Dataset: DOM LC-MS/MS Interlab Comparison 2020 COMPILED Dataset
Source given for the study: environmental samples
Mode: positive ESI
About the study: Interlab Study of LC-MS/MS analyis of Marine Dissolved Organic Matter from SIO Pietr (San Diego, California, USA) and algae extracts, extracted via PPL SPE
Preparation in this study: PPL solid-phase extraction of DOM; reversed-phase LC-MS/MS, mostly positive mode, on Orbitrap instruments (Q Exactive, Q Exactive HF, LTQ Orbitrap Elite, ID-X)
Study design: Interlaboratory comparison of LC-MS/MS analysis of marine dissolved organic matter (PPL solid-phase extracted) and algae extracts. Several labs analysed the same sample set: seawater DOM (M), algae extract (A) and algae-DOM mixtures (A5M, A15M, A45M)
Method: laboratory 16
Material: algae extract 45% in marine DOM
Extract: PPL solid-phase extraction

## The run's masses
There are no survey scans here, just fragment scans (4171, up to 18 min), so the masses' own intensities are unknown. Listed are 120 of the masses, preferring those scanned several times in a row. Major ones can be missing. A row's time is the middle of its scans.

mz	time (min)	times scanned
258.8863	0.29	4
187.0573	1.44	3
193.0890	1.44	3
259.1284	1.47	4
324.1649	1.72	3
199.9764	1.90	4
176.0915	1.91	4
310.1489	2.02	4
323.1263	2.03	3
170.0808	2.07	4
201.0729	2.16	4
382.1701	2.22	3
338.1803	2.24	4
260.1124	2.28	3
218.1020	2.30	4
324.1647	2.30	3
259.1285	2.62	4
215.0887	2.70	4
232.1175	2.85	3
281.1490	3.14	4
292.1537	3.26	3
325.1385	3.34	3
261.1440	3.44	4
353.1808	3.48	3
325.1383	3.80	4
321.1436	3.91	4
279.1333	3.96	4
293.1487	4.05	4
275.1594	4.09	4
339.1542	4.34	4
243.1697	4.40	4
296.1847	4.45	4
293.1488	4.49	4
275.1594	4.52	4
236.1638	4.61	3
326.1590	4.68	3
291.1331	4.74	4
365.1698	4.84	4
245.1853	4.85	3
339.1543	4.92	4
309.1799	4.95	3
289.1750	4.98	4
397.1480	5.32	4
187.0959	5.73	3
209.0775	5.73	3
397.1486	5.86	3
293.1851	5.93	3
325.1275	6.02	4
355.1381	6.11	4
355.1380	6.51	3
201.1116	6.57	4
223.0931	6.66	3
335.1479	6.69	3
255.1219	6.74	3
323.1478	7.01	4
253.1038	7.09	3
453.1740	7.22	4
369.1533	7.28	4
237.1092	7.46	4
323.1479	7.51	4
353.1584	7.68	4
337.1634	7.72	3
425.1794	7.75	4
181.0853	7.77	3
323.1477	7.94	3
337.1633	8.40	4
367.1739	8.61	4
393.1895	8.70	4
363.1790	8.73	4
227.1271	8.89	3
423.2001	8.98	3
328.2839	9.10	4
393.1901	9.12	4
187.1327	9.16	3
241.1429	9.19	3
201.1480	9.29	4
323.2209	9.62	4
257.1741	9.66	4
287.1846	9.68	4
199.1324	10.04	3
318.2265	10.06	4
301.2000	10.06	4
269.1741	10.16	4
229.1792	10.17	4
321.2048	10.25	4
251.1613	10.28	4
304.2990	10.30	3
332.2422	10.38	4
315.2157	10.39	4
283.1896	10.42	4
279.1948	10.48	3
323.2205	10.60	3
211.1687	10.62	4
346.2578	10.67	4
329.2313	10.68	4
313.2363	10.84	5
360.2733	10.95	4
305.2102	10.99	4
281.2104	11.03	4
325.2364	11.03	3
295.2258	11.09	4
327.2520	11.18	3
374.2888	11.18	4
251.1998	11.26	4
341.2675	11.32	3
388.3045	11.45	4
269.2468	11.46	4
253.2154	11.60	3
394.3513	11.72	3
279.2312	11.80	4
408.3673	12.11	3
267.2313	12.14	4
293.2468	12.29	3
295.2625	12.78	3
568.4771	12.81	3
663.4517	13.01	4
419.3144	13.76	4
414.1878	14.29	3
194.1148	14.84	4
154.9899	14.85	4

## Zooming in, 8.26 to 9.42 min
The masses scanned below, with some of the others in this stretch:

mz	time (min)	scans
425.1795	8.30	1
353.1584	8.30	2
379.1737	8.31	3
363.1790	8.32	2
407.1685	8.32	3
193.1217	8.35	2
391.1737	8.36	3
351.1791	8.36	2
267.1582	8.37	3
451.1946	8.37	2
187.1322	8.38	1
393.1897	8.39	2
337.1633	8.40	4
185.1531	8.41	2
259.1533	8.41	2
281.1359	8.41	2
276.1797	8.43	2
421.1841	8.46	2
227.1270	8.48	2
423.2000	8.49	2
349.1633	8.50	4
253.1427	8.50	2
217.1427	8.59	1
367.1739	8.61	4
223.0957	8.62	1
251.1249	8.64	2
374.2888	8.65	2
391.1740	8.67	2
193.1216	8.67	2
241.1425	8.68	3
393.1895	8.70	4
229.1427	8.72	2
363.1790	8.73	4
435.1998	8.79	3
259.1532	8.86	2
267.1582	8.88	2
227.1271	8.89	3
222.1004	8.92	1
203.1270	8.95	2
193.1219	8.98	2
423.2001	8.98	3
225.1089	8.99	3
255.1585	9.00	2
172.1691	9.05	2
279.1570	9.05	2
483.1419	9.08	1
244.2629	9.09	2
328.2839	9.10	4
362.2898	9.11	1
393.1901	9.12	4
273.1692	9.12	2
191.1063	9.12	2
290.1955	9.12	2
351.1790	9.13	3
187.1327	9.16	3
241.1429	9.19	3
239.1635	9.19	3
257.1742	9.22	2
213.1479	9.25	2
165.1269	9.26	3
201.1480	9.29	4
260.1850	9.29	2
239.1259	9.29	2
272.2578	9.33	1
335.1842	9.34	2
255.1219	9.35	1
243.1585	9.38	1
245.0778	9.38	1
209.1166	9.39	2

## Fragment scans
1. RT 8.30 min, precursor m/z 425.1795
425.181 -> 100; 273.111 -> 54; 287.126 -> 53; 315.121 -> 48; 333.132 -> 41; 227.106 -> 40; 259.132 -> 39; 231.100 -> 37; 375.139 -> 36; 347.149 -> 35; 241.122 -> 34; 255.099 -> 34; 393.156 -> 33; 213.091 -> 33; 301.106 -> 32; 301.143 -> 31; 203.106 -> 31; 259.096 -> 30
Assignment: The ion is C21H29O9+. (p = 1.00).
Peaks:
  425.181 C21H29O9+ precursor
  347.149 C19H23O6+ (C2H6O3 lost)
  333.132 C18H21O6+ (C3H8O3 lost)
  315.121 C18H19O5+
  301.143 C18H21O4+ (C3H8O5 lost)
  287.126 C17H19O4+ (C4H10O5 lost)
  273.111 C16H17O4+ (C5H12O5 lost)
  259.132 C16H19O3+ (C5H10O6 lost)
  259.096 C15H15O4+ (C6H14O5 lost)
  241.122 C16H17O2+ (C5H12O7 lost)
  231.100 C14H15O3+ (C7H14O6 lost)
  227.106 C15H15O2+ (C6H14O7 lost)
  213.091 C14H13O2+
  203.106 C13H15O2+

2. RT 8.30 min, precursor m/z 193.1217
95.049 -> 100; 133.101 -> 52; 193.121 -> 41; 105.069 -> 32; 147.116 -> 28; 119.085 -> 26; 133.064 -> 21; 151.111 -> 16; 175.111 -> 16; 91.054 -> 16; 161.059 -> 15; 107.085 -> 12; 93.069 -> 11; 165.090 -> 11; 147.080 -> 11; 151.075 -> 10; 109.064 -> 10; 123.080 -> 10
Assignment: The ion is C12H17O2+. (p = 1.00).
Peaks:
  193.121 C12H17O2+ precursor
  175.111 C12H15O+ (H2O lost)
  165.090 C10H13O2+ (C2H4 lost)
  151.111 C10H15O+ (C2H2O lost)
  151.075 C9H11O2+ (C3H6 lost)
  147.116 C11H15+ (CH2O2 lost)
  147.080 C10H11O+ (C2H6O lost)
  133.101 C10H13+ (C2H4O2 lost)
  133.064 C9H9O+ (C3H8O lost)
  123.080 C8H11O+ (C4H6O lost)
  119.085 C9H11+ (C3H6O2 lost)
  109.064 C7H9O+ (C5H8O lost)
  107.085 C8H11+ (C4H6O2 lost)
  105.069 C8H9+ (C4H8O2 lost)
  95.049 C6H7O+ (C6H10O lost)
  93.069 C7H9+ (C5H8O2 lost)
  91.054 C7H7+ (C5H10O2 lost)

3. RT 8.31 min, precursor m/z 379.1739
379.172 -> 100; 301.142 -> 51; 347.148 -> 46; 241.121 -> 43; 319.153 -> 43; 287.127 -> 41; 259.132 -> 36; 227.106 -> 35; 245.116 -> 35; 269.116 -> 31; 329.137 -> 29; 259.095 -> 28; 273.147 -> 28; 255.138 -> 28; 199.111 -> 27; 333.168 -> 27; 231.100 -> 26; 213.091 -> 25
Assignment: Likely formula C20H26O7 ([M+H]+, ion C20H27O7+). (p = 0.96).
Peaks:
  379.172 C20H27O7+ precursor
  347.148 C19H23O6+ (CH4O lost)
  333.168 C19H25O5+ (CH2O2 lost)
  329.137 C19H21O5+
  319.153 C18H23O5+ (C2H4O2 lost)
  301.142 C18H21O4+ (C2H6O3 lost)
  287.127 C17H19O4+ (C3H8O3 lost)
  273.147 C17H21O3+ (C3H6O4 lost)
  269.116 C17H17O3+
  259.132 C16H19O3+ (C4H8O4 lost)
  259.095 C15H15O4+ (C5H12O3 lost)
  255.138 C17H19O2+ (C3H8O5 lost)
  245.116 C15H17O3+ (C5H10O4 lost)
  241.121 C16H17O2+ (C4H10O5 lost)
  231.100 C14H15O3+ (C6H12O4 lost)
  227.106 C15H15O2+ (C5H12O5 lost)
  213.091 C14H13O2+ (C6H14O5 lost)
  199.111 C14H15O+ (C6H12O6 lost)

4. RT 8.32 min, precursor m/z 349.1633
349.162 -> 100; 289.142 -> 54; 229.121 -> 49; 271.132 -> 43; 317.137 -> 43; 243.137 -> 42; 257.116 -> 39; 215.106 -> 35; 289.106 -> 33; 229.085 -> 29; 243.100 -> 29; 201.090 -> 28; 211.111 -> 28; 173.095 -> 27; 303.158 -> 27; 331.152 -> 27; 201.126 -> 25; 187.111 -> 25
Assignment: The ion is C19H25O6+. (p = 1.00).
Peaks:
  349.162 C19H25O6+ precursor
  331.152 C19H23O5+ (H2O lost)
  317.137 C18H21O5+ (CH4O lost)
  303.158 C18H23O4+ (CH2O2 lost)
  289.142 C17H21O4+ (C2H4O2 lost)
  289.106 C16H17O5+ (C3H8O lost)
  271.132 C17H19O3+ (C2H6O3 lost)
  257.116 C16H17O3+ (C3H8O3 lost)
  243.137 C16H19O2+ (C3H6O4 lost)
  243.100 C15H15O3+ (C4H10O3 lost)
  229.121 C15H17O2+ (C4H8O4 lost)
  229.085 C14H13O3+ (C5H12O3 lost)
  215.106 C14H15O2+ (C5H10O4 lost)
  211.111 C15H15O+ (C4H10O5 lost)
  201.126 C14H17O+ (C5H8O5 lost)
  201.090 C13H13O2+ (C6H12O4 lost)
  187.111 C13H15O+ (C6H10O5 lost)
  173.095 C12H13O+ (C7H12O5 lost)

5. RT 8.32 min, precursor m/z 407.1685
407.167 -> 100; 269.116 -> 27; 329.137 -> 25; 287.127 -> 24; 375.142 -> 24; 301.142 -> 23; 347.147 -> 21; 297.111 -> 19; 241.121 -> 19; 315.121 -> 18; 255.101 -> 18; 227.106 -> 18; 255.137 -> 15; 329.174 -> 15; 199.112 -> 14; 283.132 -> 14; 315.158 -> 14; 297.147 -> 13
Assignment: Likely formula C21H26O8 ([M+H]+, ion C21H27O8+). (p = 0.82).
Peaks:
  407.167 C21H27O8+ precursor
  375.142 C20H23O7+ (CH4O lost)
  347.147 C19H23O6+ (C2H4O2 lost)
  329.174 C20H25O4+ (CH2O4 lost)
  329.137 C19H21O5+ (C2H6O3 lost)
  315.158 C19H23O4+ (C2H4O4 lost)
  315.121 C18H19O5+ (C3H8O3 lost)
  301.142 C18H21O4+ (C3H6O4 lost)
  297.147 C19H21O3+ (C2H6O5 lost)
  297.111 C18H17O4+
  287.127 C17H19O4+ (C4H8O4 lost)
  283.132 C18H19O3+ (C3H8O5 lost)
  269.116 C17H17O3+ (C4H10O5 lost)
  255.137 C17H19O2+ (C4H8O6 lost)
  255.101 C16H15O3+ (C5H12O5 lost)
  241.121 C16H17O2+ (C5H10O6 lost)
  227.106 C15H15O2+ (C6H12O6 lost)
  199.112 C14H15O+

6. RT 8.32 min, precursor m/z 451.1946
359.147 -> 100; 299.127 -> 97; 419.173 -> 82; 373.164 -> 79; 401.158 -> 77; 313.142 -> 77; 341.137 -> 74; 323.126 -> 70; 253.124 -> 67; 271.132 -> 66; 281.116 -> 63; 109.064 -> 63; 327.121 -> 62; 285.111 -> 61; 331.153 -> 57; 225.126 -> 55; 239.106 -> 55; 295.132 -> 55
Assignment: The ion is C23H31O9+. (p = 0.94).
Peaks:
  401.158 C22H25O7+
  373.164 C21H25O6+ (C2H6O3 lost)
  359.147 C20H23O6+ (C3H8O3 lost)
  341.137 C20H21O5+
  331.153 C19H23O5+ (C4H8O4 lost)
  323.126 C20H19O4+
  313.142 C19H21O4+ (C4H10O5 lost)
  299.127 C18H19O4+ (C5H12O5 lost)
  285.111 C17H17O4+ (C6H14O5 lost)
  271.132 C17H19O3+ (C6H12O6 lost)
  239.106 C16H15O2+
  225.126 C16H17O+
  109.064 C7H9O+

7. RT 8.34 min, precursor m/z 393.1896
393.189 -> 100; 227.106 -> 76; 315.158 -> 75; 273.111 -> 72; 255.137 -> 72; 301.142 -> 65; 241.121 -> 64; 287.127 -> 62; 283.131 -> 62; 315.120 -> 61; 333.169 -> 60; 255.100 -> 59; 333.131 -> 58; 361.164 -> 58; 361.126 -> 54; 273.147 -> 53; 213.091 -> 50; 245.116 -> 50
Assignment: Likely formula C21H28O7 ([M+H]+, ion C21H29O7+). (p = 0.74).
Peaks:
  393.189 C21H29O7+ precursor
  361.164 C20H25O6+ (CH4O lost)
  333.169 C19H25O5+ (C2H4O2 lost)
  333.131 C18H21O6+ (C3H8O lost)
  315.158 C19H23O4+ (C2H6O3 lost)
  301.142 C18H21O4+ (C3H8O3 lost)
  287.127 C17H19O4+ (C4H10O3 lost)
  283.131 C18H19O3+
  273.147 C17H21O3+ (C4H8O4 lost)
  273.111 C16H17O4+ (C5H12O3 lost)
  255.137 C17H19O2+ (C4H10O5 lost)
  245.116 C15H17O3+ (C6H12O4 lost)
  241.121 C16H17O2+ (C5H12O5 lost)
  227.106 C15H15O2+ (C6H14O5 lost)

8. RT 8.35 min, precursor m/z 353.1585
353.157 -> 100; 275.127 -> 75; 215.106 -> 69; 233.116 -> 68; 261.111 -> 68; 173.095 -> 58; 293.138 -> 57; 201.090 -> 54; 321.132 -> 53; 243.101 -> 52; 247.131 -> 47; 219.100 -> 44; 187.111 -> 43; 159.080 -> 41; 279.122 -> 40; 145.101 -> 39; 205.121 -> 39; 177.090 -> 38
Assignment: Likely formula C18H24O7 ([M+H]+, ion C18H25O7+). (p = 0.87).
Peaks:
  353.157 C18H25O7+ precursor
  321.132 C17H21O6+ (CH4O lost)
  293.138 C16H21O5+ (C2H4O2 lost)
  279.122 C15H19O5+ (C3H6O2 lost)
  275.127 C16H19O4+ (C2H6O3 lost)
  261.111 C15H17O4+ (C3H8O3 lost)
  247.131 C15H19O3+ (C3H6O4 lost)
  243.101 C15H15O3+
  233.116 C14H17O3+ (C4H8O4 lost)
  219.100 C13H15O3+ (C5H10O4 lost)
  215.106 C14H15O2+ (C4H10O5 lost)
  205.121 C13H17O2+ (C5H8O5 lost)
  201.090 C13H13O2+ (C5H12O5 lost)
  187.111 C13H15O+ (C5H10O6 lost)
  177.090 C11H13O2+ (C7H12O5 lost)
  173.095 C12H13O+ (C6H12O6 lost)
  159.080 C11H11O+ (C7H14O6 lost)
  145.101 C11H13+

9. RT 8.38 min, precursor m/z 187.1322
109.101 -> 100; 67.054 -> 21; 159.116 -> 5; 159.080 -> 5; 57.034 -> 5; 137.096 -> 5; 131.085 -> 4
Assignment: Likely formula C10H18O3 ([M+H]+, ion C10H19O3+). (p = 0.90).
Peaks:
  137.096 C9H13O+
  109.101 C8H13+ (C2H6O3 lost)
  67.054 C5H7+ (C5H12O3 lost)
  57.034 C3H5O+ (C7H14O2 lost)

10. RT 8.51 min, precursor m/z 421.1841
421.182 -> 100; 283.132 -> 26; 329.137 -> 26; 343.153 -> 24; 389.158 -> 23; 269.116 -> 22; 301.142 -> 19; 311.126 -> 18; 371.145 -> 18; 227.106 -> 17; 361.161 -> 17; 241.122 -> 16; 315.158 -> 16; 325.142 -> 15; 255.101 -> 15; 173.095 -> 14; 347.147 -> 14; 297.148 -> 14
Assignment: Likely formula C22H28O8 ([M+H]+, ion C22H29O8+). (p = 0.87).
Peaks:
  421.182 C22H29O8+ precursor
  389.158 C21H25O7+ (CH4O lost)
  347.147 C19H23O6+ (C3H6O2 lost)
  343.153 C20H23O5+ (C2H6O3 lost)
  329.137 C19H21O5+ (C3H8O3 lost)
  325.142 C20H21O4+
  315.158 C19H23O4+ (C3H6O4 lost)
  311.126 C19H19O4+
  301.142 C18H21O4+ (C4H8O4 lost)
  297.148 C19H21O3+ (C3H8O5 lost)
  283.132 C18H19O3+ (C4H10O5 lost)
  269.116 C17H17O3+ (C5H12O5 lost)
  255.101 C16H15O3+ (C6H14O5 lost)
  241.122 C16H17O2+ (C6H12O6 lost)
  227.106 C15H15O2+ (C7H14O6 lost)
  173.095 C12H13O+

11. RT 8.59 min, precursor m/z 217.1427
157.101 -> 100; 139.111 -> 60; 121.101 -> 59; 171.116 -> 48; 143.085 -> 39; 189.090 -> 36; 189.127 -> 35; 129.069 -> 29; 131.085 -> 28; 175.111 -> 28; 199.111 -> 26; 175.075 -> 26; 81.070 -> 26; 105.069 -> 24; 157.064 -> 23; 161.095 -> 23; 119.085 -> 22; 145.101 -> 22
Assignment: Likely formula C11H20O4 ([M+H]+, ion C11H21O4+).

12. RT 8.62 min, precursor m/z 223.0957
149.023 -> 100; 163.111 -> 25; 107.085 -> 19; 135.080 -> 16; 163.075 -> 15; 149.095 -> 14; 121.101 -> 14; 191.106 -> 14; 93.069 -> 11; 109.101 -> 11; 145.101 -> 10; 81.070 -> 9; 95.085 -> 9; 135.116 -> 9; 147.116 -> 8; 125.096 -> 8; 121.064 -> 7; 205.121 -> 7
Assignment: [M+H]+ of C12H14O4; a weak lead is Diethyl phthalate, CCOC(=O)c1ccccc1C(=O)OCC or something close to it. (p = 0.58).
Peaks:
  163.075 C10H11O2+ (C2H4O2 lost)
  149.095 C10H13O+ (C2H2O3 lost)
  149.023 C8H5O3+ (C4H10O lost)
  145.101 C11H13+ (CH2O4 lost)
  135.116 C10H15+ (C2O4 lost)
  135.080 C9H11O+ (C3H4O3 lost)
  125.096 C8H13O+ (C4H2O3 lost)
  121.101 C9H13+ (C3H2O4 lost)
  121.064 C8H9O+ (C4H6O3 lost)
  109.101 C8H13+ (C4H2O4 lost)
  107.085 C8H11+ (C4H4O4 lost)
  95.085 C7H11+ (C5H4O4 lost)
  93.069 C7H9+ (C5H6O4 lost)
  81.070 C6H9+ (C6H6O4 lost)
Ranked candidates for C12H14O4 [M+H]+:
  Diethyl phthalate, CCOC(=O)c1ccccc1C(=O)OCC: 0.23
  none of these: 0.77

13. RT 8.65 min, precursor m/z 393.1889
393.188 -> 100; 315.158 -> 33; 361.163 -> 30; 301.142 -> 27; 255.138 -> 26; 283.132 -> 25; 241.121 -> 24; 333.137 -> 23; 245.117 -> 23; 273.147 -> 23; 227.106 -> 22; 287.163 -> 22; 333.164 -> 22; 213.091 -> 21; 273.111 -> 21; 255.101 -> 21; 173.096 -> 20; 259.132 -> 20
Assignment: Likely formula C21H28O7 ([M+H]+, ion C21H29O7+). (p = 0.87).
Peaks:
  393.188 C21H29O7+ precursor
  361.163 C20H25O6+ (CH4O lost)
  315.158 C19H23O4+ (C2H6O3 lost)
  301.142 C18H21O4+ (C3H8O3 lost)
  287.163 C18H23O3+ (C3H6O4 lost)
  283.132 C18H19O3+
  273.147 C17H21O3+ (C4H8O4 lost)
  273.111 C16H17O4+ (C5H12O3 lost)
  259.132 C16H19O3+ (C5H10O4 lost)
  255.138 C17H19O2+ (C4H10O5 lost)
  245.117 C15H17O3+ (C6H12O4 lost)
  241.121 C16H17O2+ (C5H12O5 lost)
  227.106 C15H15O2+ (C6H14O5 lost)
  213.091 C14H13O2+ (C7H16O5 lost)
  173.096 C12H13O+

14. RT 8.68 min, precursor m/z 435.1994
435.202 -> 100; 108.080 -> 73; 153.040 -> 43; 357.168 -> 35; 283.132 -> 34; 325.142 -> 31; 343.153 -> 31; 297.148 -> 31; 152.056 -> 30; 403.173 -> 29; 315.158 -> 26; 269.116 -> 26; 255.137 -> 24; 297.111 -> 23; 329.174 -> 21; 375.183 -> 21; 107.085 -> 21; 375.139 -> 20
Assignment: Likely formula C23H30O8 ([M+H]+, ion C23H31O8+). A better scan would help confirm this. (p = 0.77).
Peaks:
  435.202 C23H31O8+ precursor
  403.173 C22H27O7+ (CH4O lost)
  357.168 C21H25O5+ (C2H6O3 lost)
  343.153 C20H23O5+ (C3H8O3 lost)
  329.174 C20H25O4+ (C3H6O4 lost)
  325.142 C20H21O4+
  315.158 C19H23O4+ (C4H8O4 lost)
  297.148 C19H21O3+ (C4H10O5 lost)
  283.132 C18H19O3+ (C5H12O5 lost)
  269.116 C17H17O3+ (C6H14O5 lost)
  255.137 C17H19O2+ (C6H12O6 lost)
  107.085 C8H11+

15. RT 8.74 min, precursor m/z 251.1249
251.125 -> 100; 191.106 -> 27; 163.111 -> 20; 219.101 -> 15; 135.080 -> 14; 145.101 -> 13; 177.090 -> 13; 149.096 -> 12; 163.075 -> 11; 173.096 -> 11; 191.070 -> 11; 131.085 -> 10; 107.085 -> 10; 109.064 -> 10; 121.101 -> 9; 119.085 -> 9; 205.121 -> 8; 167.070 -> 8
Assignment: Likely formula C12H20O4 ([M+Na]+, ion C12H20NaO4+). (p = 0.88).
Peaks:
  251.125 C12H20NaO4+ precursor
  191.106 C12H15O2+
  177.090 C11H13O2+
  173.096 C12H13O+
  167.070 C9H11O3+
  163.111 C11H15O+
  163.075 C10H11O2+
  149.096 C10H13O+
  145.101 C11H13+
  135.080 C9H11O+
  131.085 C10H11+
  121.101 C9H13+ (C3H7NaO4 lost)
  119.085 C9H11+
  109.064 C7H9O+ (C5H11NaO3 lost)
  107.085 C8H11+ (C4H9NaO4 lost)

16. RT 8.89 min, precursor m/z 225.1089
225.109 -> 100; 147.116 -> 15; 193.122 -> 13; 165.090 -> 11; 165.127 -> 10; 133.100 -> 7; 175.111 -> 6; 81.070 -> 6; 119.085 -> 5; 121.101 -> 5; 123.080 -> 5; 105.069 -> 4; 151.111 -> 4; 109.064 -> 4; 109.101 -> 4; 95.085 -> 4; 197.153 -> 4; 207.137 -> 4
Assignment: Likely formula C10H18O4 ([M+Na]+, ion C10H18NaO4+). (p = 0.74).
Peaks:
  225.109 C10H18NaO4+ precursor
  165.090 C10H13O2+
  151.111 C10H15O+
  133.100 C10H13+
  123.080 C8H11O+
  121.101 C9H13+
  119.085 C9H11+
  109.101 C8H13+ (C2H5NaO4 lost)
  109.064 C7H9O+
  105.069 C8H9+
  95.085 C7H11+ (C3H7NaO4 lost)
  81.070 C6H9+ (C4H9NaO4 lost)

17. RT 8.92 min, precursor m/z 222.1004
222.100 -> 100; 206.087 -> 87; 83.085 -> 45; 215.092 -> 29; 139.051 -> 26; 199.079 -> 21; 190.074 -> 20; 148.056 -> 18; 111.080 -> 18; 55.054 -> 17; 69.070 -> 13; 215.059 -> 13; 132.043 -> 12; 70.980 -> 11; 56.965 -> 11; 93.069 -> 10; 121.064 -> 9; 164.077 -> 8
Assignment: Losses from the precursor: CH4O to 190.074. Low-mass fragments fit 111.080 C7H11O+, 93.069 C7H9+, 83.085 C6H11+, 69.070 C5H9+, 55.054 C4H7+. No formula scored well. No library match.

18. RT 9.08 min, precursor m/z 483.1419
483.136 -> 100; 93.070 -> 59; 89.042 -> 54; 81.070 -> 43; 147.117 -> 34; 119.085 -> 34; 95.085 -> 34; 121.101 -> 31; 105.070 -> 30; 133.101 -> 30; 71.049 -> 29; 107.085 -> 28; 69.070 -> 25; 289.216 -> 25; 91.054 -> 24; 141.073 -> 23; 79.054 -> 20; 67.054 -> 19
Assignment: Low-mass fragments fit 147.117 C11H15+, 133.101 C10H13+, 121.101 C9H13+, 119.085 C9H11+, 107.085 C8H11+, 105.070 C8H9+, 95.085 C7H11+, 93.070 C7H9+, 91.054 C7H7+, 81.070 C6H9+, 79.054 C6H7+, 71.049 C4H7O+, 69.070 C5H9+, 67.054 C5H7+. No formula scored well. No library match.

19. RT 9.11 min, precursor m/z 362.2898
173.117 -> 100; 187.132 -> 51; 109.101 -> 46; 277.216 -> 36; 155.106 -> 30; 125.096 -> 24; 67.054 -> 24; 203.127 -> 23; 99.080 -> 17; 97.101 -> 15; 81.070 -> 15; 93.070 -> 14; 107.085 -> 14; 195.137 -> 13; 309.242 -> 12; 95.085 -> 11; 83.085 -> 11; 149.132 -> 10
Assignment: Likely formula C19H36O5 ([M+NH4]+, ion C19H40NO5+). (p = 0.98). Class: Fatty Acyls.
Peaks:
  309.242 C19H33O3+ (2 H2O + NH3 lost)
  277.216 C18H29O2+
  203.127 C10H19O4+ (C9H21NO lost)
  195.137 C12H19O2+
  187.132 C10H19O3+ (C9H21NO2 lost)
  173.117 C9H17O3+ (C10H23NO2 lost)
  155.106 C9H15O2+
  149.132 C11H17+
  125.096 C8H13O+
  109.101 C8H13+
  107.085 C8H11+
  99.080 C6H11O+
  97.101 C7H13+
  95.085 C7H11+
  93.070 C7H9+
  83.085 C6H11+
  81.070 C6H9+
  67.054 C5H7+

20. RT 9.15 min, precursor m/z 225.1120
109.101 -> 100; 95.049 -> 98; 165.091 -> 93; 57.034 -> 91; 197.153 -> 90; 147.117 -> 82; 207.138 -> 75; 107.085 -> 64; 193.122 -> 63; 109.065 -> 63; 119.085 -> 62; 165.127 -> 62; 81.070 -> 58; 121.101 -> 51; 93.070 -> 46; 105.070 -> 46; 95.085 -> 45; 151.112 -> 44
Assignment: Tentative composition C12H17O4+. May be an in-source fragment. (p = 0.79).
Peaks:
  165.091 C10H13O2+ (C2H4O2 lost)
  151.112 C10H15O+ (C2H2O3 lost)
  147.117 C11H15+ (CH2O4 lost)
  121.101 C9H13+ (C3H4O4 lost)
  119.085 C9H11+ (C3H6O4 lost)
  109.101 C8H13+ (C4H4O4 lost)
  109.065 C7H9O+ (C5H8O3 lost)
  107.085 C8H11+ (C4H6O4 lost)
  105.070 C8H9+ (C4H8O4 lost)
  95.085 C7H11+ (C5H6O4 lost)
  95.049 C6H7O+ (C6H10O3 lost)
  93.070 C7H9+ (C5H8O4 lost)
  81.070 C6H9+ (C6H8O4 lost)
  57.034 C3H5O+ (C9H12O3 lost)

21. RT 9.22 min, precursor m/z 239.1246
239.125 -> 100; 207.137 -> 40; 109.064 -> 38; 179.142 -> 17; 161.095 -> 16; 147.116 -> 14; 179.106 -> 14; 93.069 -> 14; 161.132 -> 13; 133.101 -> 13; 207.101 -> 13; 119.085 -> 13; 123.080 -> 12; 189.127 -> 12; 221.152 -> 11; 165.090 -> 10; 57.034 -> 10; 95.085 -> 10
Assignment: Likely formula C11H20O4 ([M+Na]+, ion C11H20NaO4+). (p = 0.91).
Peaks:
  239.125 C11H20NaO4+ precursor
  179.106 C11H15O2+
  165.090 C10H13O2+
  161.095 C11H13O+
  147.116 C11H15+
  133.101 C10H13+
  123.080 C8H11O+
  119.085 C9H11+
  109.064 C7H9O+
  95.085 C7H11+ (C4H9NaO4 lost)
  93.069 C7H9+
  57.034 C3H5O+ (C8H15NaO3 lost)

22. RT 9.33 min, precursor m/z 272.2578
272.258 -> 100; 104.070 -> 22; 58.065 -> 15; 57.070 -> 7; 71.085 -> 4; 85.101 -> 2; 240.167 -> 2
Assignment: [M+H]+ of C16H33NO2; a weak lead is 2-(Dodecyldimethylammonio)acetate, CCCCCCCCCCCC[N+](C)(C)CC(=O)[O-] or something close to it. (p = 0.67). Class: Carboxylic acids and derivatives.
Peaks:
  272.258 C16H34NO2+ precursor
  104.070 C4H10NO2+ (C12H24 lost)
  85.101 C6H13+ (C10H21NO2 lost)
  71.085 C5H11+
  58.065 C3H8N+
  57.070 C4H9+

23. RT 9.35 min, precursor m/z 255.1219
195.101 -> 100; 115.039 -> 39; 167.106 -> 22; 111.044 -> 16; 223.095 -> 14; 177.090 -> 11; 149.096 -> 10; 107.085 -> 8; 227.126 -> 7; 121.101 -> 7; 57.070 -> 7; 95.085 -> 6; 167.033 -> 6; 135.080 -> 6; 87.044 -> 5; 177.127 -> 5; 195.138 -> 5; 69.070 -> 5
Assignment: Likely formula C13H18O5 ([M+H]+, ion C13H19O5+). (p = 0.87).
Peaks:
  223.095 C12H15O4+ (CH4O lost)
  195.101 C11H15O3+ (C2H4O2 lost)
  177.127 C12H17O+ (CH2O4 lost)
  177.090 C11H13O2+ (C2H6O3 lost)
  167.106 C10H15O2+ (C3H4O3 lost)
  167.033 C8H7O4+ (C5H12O lost)
  149.096 C10H13O+ (C3H6O4 lost)
  135.080 C9H11O+ (C4H8O4 lost)
  121.101 C9H13+ (C4H6O5 lost)
  115.039 C5H7O3+ (C8H12O2 lost)
  111.044 C6H7O2+ (C7H12O3 lost)
  107.085 C8H11+ (C5H8O5 lost)
  95.085 C7H11+ (C6H8O5 lost)
  87.044 C4H7O2+ (C9H12O3 lost)
  69.070 C5H9+ (C8H10O5 lost)
  57.070 C4H9+ (C9H10O5 lost)

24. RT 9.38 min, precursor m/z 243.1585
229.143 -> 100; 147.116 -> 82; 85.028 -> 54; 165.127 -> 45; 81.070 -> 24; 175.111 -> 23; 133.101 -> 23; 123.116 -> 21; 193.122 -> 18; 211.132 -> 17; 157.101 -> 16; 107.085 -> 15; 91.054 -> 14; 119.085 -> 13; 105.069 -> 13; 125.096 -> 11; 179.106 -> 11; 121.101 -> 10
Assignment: Tentatively the lipid FA 12:2;O2 methyl ester (C13H22O4, [M+H]+). (p = 0.53).
Peaks:
  229.143 C12H21O4+ (CH2 lost)
  211.132 C12H19O3+ (CH4O lost)
  193.122 C12H17O2+
  179.106 C11H15O2+
  175.111 C12H15O+
  165.127 C11H17O+ (C2H6O3 lost)
  157.101 C12H13+
  147.116 C11H15+
  133.101 C10H13+
  125.096 C8H13O+ (C5H10O3 lost)
  123.116 C9H15+ (C4H8O4 lost)
  121.101 C9H13+ (C4H10O4 lost)
  119.085 C9H11+
  107.085 C8H11+ (C5H12O4 lost)
  105.069 C8H9+
  91.054 C7H7+
  85.028 C4H5O2+ (C9H18O2 lost)
  81.070 C6H9+ (C7H14O4 lost)

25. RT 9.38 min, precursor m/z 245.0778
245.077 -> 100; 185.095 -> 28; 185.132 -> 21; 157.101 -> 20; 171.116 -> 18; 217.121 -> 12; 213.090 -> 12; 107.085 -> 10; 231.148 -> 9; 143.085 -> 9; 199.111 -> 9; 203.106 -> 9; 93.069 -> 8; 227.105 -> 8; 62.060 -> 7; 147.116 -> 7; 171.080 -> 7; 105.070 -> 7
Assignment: Tentative composition C12H14NaO4+.

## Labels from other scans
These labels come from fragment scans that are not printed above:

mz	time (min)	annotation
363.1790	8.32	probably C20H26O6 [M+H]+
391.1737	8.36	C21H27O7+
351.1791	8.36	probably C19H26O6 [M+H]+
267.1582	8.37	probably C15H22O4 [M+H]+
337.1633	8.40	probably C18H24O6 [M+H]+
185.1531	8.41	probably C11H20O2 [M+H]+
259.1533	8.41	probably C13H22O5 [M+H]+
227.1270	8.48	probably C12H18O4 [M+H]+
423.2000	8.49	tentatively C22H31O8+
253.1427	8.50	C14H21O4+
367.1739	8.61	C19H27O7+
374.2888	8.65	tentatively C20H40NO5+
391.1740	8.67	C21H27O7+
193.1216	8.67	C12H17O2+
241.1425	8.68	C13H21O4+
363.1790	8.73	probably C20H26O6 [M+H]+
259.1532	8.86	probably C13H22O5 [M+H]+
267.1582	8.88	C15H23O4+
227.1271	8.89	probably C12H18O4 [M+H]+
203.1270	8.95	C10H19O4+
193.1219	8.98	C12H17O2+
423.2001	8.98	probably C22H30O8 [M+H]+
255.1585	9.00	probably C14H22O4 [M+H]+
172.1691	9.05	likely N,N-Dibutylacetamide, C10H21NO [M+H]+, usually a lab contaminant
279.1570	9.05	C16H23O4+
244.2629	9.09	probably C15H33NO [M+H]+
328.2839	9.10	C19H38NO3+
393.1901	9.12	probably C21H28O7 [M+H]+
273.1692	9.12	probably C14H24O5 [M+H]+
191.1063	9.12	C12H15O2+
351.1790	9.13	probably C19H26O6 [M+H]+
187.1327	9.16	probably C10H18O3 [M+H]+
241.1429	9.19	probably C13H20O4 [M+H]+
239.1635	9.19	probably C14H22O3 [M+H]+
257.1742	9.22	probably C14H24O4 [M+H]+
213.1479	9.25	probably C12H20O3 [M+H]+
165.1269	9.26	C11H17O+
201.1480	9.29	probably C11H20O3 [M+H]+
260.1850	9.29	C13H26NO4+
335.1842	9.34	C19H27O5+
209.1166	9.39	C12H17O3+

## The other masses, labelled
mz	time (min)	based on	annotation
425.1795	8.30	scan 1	C21H29O9+
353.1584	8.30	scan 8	probably C18H24O7 [M+H]+
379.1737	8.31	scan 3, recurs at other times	probably C20H26O7 [M+H]+ (perhaps background, or a peak's tail)
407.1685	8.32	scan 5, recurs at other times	probably C21H26O8 [M+H]+ (perhaps background, or a peak's tail)
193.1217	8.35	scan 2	C12H17O2+
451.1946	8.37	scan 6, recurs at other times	C23H31O9+ (perhaps background, or a peak's tail)
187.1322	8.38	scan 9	probably C10H18O3 [M+H]+
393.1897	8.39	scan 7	probably C21H28O7 [M+H]+
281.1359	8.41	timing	probably [M+Na]+ of the molecule that gives 259.1533 (C13H22O5)
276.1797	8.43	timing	probably [M+NH4]+ of the molecule that gives 259.1533 (C13H22O5)
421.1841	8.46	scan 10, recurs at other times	probably C22H28O8 [M+H]+ (perhaps background, or a peak's tail)
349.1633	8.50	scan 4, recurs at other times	C19H25O6+ (perhaps background, or a peak's tail)
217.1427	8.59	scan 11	probably C11H20O4 [M+H]+
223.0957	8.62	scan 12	tentatively Diethyl phthalate or an isomer, C12H14O4 [M+H]+, usually a lab contaminant
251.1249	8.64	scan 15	probably C12H20O4 [M+Na]+
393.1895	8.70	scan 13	probably C21H28O7 [M+H]+
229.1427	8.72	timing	probably [M+H]+ of the molecule that gives 251.1249 (C12H20O4)
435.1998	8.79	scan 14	probably C23H30O8 [M+H]+
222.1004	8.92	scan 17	unlabelled
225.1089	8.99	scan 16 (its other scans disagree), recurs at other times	probably C10H18O4 [M+Na]+ (perhaps background, or a peak's tail)
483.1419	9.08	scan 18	unlabelled
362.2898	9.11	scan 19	probably C19H36O5 [M+NH4]+
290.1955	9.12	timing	probably [M+NH4]+ of the molecule that gives 273.1692 (C14H24O5)
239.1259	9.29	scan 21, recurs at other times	probably C11H20O4 [M+Na]+ (perhaps background, or a peak's tail)
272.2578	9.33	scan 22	tentatively 2-(Dodecyldimethylammonio)acetate or an isomer, C16H33NO2 [M+H]+, usually a lab contaminant
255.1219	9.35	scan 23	probably C13H18O5 [M+H]+
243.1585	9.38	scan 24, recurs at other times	tentatively FA 12:2;O2 methyl ester, C13H22O4 [M+H]+ (perhaps background, or a peak's tail)
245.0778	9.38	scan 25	tentatively C12H14NaO4+

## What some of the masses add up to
- At 8.41 min, 3 masses probably come from one molecule, C13H22O5: 259.1533 [M+H]+, 281.1359 [M+Na]+ and 276.1797 [M+NH4]+.
- At 8.64 min, 2 masses probably come from one molecule, C12H20O4: 251.1249 [M+Na]+ and 229.1427 [M+H]+.
- At 9.12 min, 2 masses probably come from one molecule, C14H24O5: 273.1692 [M+H]+ and 290.1955 [M+NH4]+.